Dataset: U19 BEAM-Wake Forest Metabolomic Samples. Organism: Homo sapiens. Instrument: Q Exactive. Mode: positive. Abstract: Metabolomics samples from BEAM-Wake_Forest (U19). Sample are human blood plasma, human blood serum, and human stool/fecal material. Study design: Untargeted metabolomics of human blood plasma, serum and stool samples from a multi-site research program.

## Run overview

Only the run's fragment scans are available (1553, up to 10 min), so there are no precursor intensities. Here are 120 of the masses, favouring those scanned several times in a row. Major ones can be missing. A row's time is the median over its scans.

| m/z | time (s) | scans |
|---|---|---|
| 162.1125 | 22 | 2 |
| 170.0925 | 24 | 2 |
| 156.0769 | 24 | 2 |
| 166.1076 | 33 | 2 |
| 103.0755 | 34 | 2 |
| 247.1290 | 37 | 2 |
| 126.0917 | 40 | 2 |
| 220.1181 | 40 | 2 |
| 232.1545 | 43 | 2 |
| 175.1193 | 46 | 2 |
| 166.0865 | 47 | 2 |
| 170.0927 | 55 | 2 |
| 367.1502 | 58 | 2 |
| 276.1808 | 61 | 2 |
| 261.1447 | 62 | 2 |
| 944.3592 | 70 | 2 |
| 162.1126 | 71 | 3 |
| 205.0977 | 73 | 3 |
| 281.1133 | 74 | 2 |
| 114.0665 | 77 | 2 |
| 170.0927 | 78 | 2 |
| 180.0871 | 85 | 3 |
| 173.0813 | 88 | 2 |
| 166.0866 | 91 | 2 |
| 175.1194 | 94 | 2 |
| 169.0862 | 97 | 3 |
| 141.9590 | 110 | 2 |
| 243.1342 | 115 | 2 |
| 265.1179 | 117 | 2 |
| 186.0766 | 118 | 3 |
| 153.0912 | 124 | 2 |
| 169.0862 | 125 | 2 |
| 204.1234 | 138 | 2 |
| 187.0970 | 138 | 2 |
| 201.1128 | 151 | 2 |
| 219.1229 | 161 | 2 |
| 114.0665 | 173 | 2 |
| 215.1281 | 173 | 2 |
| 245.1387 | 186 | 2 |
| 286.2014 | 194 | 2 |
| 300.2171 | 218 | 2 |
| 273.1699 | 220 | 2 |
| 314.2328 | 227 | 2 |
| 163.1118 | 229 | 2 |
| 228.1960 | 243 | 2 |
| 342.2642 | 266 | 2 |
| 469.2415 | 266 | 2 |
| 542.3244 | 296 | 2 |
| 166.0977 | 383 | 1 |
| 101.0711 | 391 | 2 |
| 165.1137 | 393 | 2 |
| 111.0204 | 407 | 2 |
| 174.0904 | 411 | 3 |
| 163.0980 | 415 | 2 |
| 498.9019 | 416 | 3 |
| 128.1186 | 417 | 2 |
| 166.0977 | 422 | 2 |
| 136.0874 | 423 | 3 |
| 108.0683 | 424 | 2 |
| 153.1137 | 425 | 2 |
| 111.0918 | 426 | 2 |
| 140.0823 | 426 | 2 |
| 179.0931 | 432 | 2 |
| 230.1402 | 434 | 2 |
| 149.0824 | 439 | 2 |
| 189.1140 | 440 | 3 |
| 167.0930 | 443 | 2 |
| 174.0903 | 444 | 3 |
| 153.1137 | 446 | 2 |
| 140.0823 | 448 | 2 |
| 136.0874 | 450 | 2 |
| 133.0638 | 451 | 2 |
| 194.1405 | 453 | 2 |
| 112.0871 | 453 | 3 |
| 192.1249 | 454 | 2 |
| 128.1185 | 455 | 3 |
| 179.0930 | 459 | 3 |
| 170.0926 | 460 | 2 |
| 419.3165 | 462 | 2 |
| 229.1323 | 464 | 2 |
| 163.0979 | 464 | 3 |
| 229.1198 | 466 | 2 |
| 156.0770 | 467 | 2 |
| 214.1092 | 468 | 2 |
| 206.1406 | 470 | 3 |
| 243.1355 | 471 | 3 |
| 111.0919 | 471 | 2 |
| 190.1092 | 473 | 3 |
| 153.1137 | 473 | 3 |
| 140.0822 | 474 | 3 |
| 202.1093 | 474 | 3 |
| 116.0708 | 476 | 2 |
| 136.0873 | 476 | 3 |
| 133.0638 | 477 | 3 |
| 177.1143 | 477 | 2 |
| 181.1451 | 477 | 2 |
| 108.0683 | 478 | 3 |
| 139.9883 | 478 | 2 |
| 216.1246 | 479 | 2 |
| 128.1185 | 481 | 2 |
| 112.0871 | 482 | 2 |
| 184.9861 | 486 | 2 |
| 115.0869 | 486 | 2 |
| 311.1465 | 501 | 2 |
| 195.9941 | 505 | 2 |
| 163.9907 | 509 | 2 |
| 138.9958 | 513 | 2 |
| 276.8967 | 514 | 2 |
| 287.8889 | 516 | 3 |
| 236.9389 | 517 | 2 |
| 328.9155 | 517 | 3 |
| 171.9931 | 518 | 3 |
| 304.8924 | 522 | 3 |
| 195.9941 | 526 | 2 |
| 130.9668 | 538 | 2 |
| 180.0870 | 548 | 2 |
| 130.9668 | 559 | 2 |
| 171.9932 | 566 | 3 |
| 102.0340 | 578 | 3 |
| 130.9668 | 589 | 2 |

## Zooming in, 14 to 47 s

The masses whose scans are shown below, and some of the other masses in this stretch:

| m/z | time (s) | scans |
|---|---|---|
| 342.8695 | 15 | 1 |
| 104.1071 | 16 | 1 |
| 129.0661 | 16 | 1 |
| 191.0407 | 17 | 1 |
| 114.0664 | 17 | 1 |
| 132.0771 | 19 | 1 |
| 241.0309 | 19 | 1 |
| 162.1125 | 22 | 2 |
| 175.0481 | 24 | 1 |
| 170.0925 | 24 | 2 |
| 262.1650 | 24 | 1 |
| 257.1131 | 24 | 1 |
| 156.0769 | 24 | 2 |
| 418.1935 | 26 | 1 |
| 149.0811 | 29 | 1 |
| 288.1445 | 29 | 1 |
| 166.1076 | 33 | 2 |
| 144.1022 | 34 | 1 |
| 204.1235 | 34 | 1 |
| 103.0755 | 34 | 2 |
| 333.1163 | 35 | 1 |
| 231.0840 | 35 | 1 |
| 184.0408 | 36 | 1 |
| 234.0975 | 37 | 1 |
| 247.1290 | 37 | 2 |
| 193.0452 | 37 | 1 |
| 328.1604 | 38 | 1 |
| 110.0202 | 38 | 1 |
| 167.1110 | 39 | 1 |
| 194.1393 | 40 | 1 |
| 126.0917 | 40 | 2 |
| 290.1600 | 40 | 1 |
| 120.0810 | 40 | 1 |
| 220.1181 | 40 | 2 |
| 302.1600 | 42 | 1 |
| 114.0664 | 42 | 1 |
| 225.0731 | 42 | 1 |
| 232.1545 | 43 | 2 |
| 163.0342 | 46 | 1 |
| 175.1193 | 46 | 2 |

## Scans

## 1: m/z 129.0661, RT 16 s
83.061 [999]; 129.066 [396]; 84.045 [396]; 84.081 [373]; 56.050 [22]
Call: Composition C5H9N2O2+; not identified further. Confidence 1.00. Likely class: Carboxylic acids and derivatives.
Peak assignments: 83.061 = C4H7N2+ (loss of CH2O2) | 84.045 = C4H6NO+ (loss of CH3NO) | 129.066 = precursor

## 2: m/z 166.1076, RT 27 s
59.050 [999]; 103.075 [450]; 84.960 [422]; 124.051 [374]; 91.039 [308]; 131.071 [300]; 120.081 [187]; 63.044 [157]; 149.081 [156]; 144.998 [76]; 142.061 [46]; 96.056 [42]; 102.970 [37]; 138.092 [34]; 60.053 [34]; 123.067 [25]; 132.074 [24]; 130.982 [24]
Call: Composition C6H16NO4+; not identified further. Confidence 0.97.
Peak assignments: 59.050 = C3H7O+ | 63.044 = C2H7O2+ | 91.039 = C3H7O3+ (loss of C3H9NO) | 103.075 = C5H11O2+ (loss of CH5NO2) | 131.071 = C6H11O3+ (loss of H2O + NH3) | 149.081 = C6H13O4+ (loss of NH3)

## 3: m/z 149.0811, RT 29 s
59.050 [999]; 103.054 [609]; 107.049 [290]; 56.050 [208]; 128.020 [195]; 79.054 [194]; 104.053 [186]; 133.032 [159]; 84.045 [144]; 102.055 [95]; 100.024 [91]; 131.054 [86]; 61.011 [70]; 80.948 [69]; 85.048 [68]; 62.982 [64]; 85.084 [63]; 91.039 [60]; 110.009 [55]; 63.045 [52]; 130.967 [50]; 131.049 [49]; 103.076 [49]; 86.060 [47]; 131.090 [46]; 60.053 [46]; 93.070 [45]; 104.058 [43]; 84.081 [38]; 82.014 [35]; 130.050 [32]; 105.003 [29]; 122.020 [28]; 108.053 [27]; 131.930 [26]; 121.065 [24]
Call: Likely formula C6H12O4 ([M+H]+, ion C6H13O4+). Much of the strong signal is not assigned to this ion.

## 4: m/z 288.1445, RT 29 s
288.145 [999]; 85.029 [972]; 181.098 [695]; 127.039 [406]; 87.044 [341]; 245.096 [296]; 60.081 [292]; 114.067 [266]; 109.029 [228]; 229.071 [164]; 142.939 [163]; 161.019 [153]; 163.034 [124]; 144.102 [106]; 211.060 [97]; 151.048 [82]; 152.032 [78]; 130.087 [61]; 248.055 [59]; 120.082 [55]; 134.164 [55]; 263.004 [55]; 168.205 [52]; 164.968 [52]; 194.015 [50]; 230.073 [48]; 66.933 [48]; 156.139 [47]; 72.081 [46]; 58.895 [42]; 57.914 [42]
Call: Losses from the precursor: C3H9N to 229.071. Fragments with one fitting formula: 144.102 C7H14NO2+, 130.087 C6H12NO2+, 127.039 C6H7O3+, 114.067 C4H8N3O+, 109.029 C6H5O2+, 87.044 C4H7O2+, 85.029 C4H5O2+, 60.081 C3H10N+.

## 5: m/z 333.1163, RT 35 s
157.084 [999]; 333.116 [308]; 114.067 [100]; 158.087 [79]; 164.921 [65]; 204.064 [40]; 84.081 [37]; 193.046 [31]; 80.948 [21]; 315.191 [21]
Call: Best ion formula, uncertain: C12H22NaO9+. Confidence 0.59.
Peak assignments: 157.084 = C6H14NaO3+ | 333.116 = precursor

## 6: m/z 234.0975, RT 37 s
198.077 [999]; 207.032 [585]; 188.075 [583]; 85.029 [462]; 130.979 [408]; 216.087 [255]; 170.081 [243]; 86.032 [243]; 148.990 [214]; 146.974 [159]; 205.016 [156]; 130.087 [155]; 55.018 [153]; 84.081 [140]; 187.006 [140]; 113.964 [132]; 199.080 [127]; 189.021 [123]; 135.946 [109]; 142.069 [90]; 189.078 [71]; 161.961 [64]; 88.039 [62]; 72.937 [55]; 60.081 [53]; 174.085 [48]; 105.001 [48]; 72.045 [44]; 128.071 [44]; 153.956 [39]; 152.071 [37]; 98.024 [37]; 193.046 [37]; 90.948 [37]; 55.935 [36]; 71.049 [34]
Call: Best ion formula, uncertain: C9H16NO6+. Much of the strong signal is not assigned to this ion.

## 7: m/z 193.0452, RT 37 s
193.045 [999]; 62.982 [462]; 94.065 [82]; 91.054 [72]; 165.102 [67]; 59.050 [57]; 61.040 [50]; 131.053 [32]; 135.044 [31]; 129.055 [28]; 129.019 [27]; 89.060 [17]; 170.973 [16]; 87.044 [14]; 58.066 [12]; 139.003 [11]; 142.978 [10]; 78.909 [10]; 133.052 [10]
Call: Fragments with one fitting formula: 91.054 C7H7+.

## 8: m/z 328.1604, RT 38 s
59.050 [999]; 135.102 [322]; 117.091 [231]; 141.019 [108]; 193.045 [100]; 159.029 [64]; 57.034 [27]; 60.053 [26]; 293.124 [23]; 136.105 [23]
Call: Tentative formulas, best first: C12H26NO9+ 0.90. Assuming C12H26NO9+: assigned ions: 159.029 C6H7O5+, 141.019 C6H5O4+, 135.102 C6H15O3+, 117.091 C6H13O2+, 59.050 C3H7O+.

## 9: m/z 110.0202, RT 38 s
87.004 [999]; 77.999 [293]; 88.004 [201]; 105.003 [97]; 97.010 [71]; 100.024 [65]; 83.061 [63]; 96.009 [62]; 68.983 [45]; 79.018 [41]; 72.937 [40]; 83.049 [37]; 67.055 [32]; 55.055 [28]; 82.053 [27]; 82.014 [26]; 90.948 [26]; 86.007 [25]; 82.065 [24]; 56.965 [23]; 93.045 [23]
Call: Likely inorganic or metal-containing ion. Confidence 0.91.

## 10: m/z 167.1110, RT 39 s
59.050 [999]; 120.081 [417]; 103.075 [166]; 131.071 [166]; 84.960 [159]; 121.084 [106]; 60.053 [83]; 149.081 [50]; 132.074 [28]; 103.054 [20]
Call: Likely formula C6H12O4 ([M+NH4]+, ion C6H16NO4+). The selected precursor is its M+1 isotope peak. Confidence 0.92.

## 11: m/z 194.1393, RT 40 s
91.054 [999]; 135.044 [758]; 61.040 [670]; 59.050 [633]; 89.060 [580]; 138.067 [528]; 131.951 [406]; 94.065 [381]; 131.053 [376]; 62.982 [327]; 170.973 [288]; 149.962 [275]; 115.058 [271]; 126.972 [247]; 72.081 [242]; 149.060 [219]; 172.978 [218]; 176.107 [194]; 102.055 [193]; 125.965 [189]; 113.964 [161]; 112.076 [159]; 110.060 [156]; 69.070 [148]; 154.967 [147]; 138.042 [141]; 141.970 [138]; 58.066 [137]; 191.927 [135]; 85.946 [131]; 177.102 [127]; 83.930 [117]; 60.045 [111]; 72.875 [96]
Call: Fragments with one fitting formula: 89.060 C4H9O2+, 72.081 C4H10N+, 60.045 C2H6NO+, 59.050 C3H7O+, 58.066 C3H8N+.

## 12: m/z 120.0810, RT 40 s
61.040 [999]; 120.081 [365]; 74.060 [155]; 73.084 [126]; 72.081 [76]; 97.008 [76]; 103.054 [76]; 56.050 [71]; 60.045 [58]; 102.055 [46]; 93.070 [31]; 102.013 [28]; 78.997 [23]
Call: Composition C8H10N+; not identified further. This scan alone may not settle the call. Much of the strong signal is not assigned to this ion.

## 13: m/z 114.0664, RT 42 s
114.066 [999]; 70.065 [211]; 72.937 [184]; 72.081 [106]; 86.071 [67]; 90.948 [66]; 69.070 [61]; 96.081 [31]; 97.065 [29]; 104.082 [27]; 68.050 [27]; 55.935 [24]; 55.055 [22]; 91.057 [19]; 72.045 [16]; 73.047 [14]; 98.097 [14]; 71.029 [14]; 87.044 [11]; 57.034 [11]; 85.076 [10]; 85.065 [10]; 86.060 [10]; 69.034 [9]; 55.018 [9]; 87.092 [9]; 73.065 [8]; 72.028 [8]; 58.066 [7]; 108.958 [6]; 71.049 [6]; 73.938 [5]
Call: Best ion formula, uncertain: C4H8N3O+.

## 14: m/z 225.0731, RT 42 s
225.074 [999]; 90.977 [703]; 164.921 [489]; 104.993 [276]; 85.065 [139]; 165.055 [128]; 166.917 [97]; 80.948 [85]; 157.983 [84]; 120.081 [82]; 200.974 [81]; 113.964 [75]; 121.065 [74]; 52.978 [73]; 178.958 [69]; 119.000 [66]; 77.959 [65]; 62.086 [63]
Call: Fragments with one fitting formula: 120.081 C8H10N+, 85.065 C5H9O+.

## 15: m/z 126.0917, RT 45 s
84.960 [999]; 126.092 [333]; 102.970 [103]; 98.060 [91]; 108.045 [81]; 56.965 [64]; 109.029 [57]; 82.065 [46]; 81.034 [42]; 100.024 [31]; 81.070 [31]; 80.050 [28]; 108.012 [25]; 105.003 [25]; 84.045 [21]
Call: Best ion formula, uncertain: C7H12NO+. May be an in-source fragment. Much of the strong signal is not assigned to this ion.

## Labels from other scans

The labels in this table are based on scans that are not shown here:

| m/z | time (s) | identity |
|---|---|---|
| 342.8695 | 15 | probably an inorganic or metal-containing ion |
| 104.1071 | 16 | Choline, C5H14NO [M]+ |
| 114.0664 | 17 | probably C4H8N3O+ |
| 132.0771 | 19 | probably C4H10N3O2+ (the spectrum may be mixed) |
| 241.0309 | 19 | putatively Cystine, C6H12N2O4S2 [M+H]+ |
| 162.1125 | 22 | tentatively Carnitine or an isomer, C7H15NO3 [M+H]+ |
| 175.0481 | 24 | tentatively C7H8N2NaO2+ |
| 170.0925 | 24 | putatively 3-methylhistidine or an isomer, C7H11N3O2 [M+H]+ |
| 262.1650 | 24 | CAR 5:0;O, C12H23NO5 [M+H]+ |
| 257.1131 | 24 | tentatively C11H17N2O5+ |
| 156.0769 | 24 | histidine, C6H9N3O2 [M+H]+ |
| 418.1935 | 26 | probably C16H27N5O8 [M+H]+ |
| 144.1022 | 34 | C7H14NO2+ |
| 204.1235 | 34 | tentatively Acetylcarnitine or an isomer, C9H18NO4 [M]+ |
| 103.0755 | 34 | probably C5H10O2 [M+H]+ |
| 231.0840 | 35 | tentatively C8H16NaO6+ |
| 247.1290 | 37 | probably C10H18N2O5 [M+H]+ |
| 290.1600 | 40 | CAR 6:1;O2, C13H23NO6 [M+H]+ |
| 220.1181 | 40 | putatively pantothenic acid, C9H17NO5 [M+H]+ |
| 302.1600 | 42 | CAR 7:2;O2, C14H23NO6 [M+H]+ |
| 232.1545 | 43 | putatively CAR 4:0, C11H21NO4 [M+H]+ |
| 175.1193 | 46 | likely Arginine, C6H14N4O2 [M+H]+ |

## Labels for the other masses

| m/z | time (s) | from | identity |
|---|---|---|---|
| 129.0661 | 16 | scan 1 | C5H9N2O2+ |
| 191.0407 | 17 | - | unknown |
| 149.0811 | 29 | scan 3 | probably C6H12O4 [M+H]+ (the spectrum may be mixed) |
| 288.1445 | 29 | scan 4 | unknown |
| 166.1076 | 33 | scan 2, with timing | probably [M+NH4]+ of the molecule that gives 149.0811 (C6H12O4) |
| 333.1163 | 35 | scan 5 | tentatively C12H22NaO9+ |
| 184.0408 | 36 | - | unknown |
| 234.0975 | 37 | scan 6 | tentatively C9H16NO6+ (the spectrum may be mixed) |
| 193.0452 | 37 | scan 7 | unknown |
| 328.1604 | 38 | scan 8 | unknown |
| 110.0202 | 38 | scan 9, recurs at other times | probably an inorganic or metal-containing ion (perhaps background, or a peak's tail) |
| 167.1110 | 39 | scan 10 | perhaps an isotope peak of C6H16NO4+ |
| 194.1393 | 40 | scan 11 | unknown |
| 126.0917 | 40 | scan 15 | tentatively C7H12NO+ (the spectrum may be mixed) |
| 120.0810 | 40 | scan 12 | probably C8H10N+ (the spectrum may be mixed) |
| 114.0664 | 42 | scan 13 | tentatively C4H8N3O+ |
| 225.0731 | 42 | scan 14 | unknown |
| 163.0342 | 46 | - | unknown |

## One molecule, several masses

- At 29 s, 2 masses probably come from one molecule, C6H12O4: 149.0811 [M+H]+ and 166.1076 [M+NH4]+.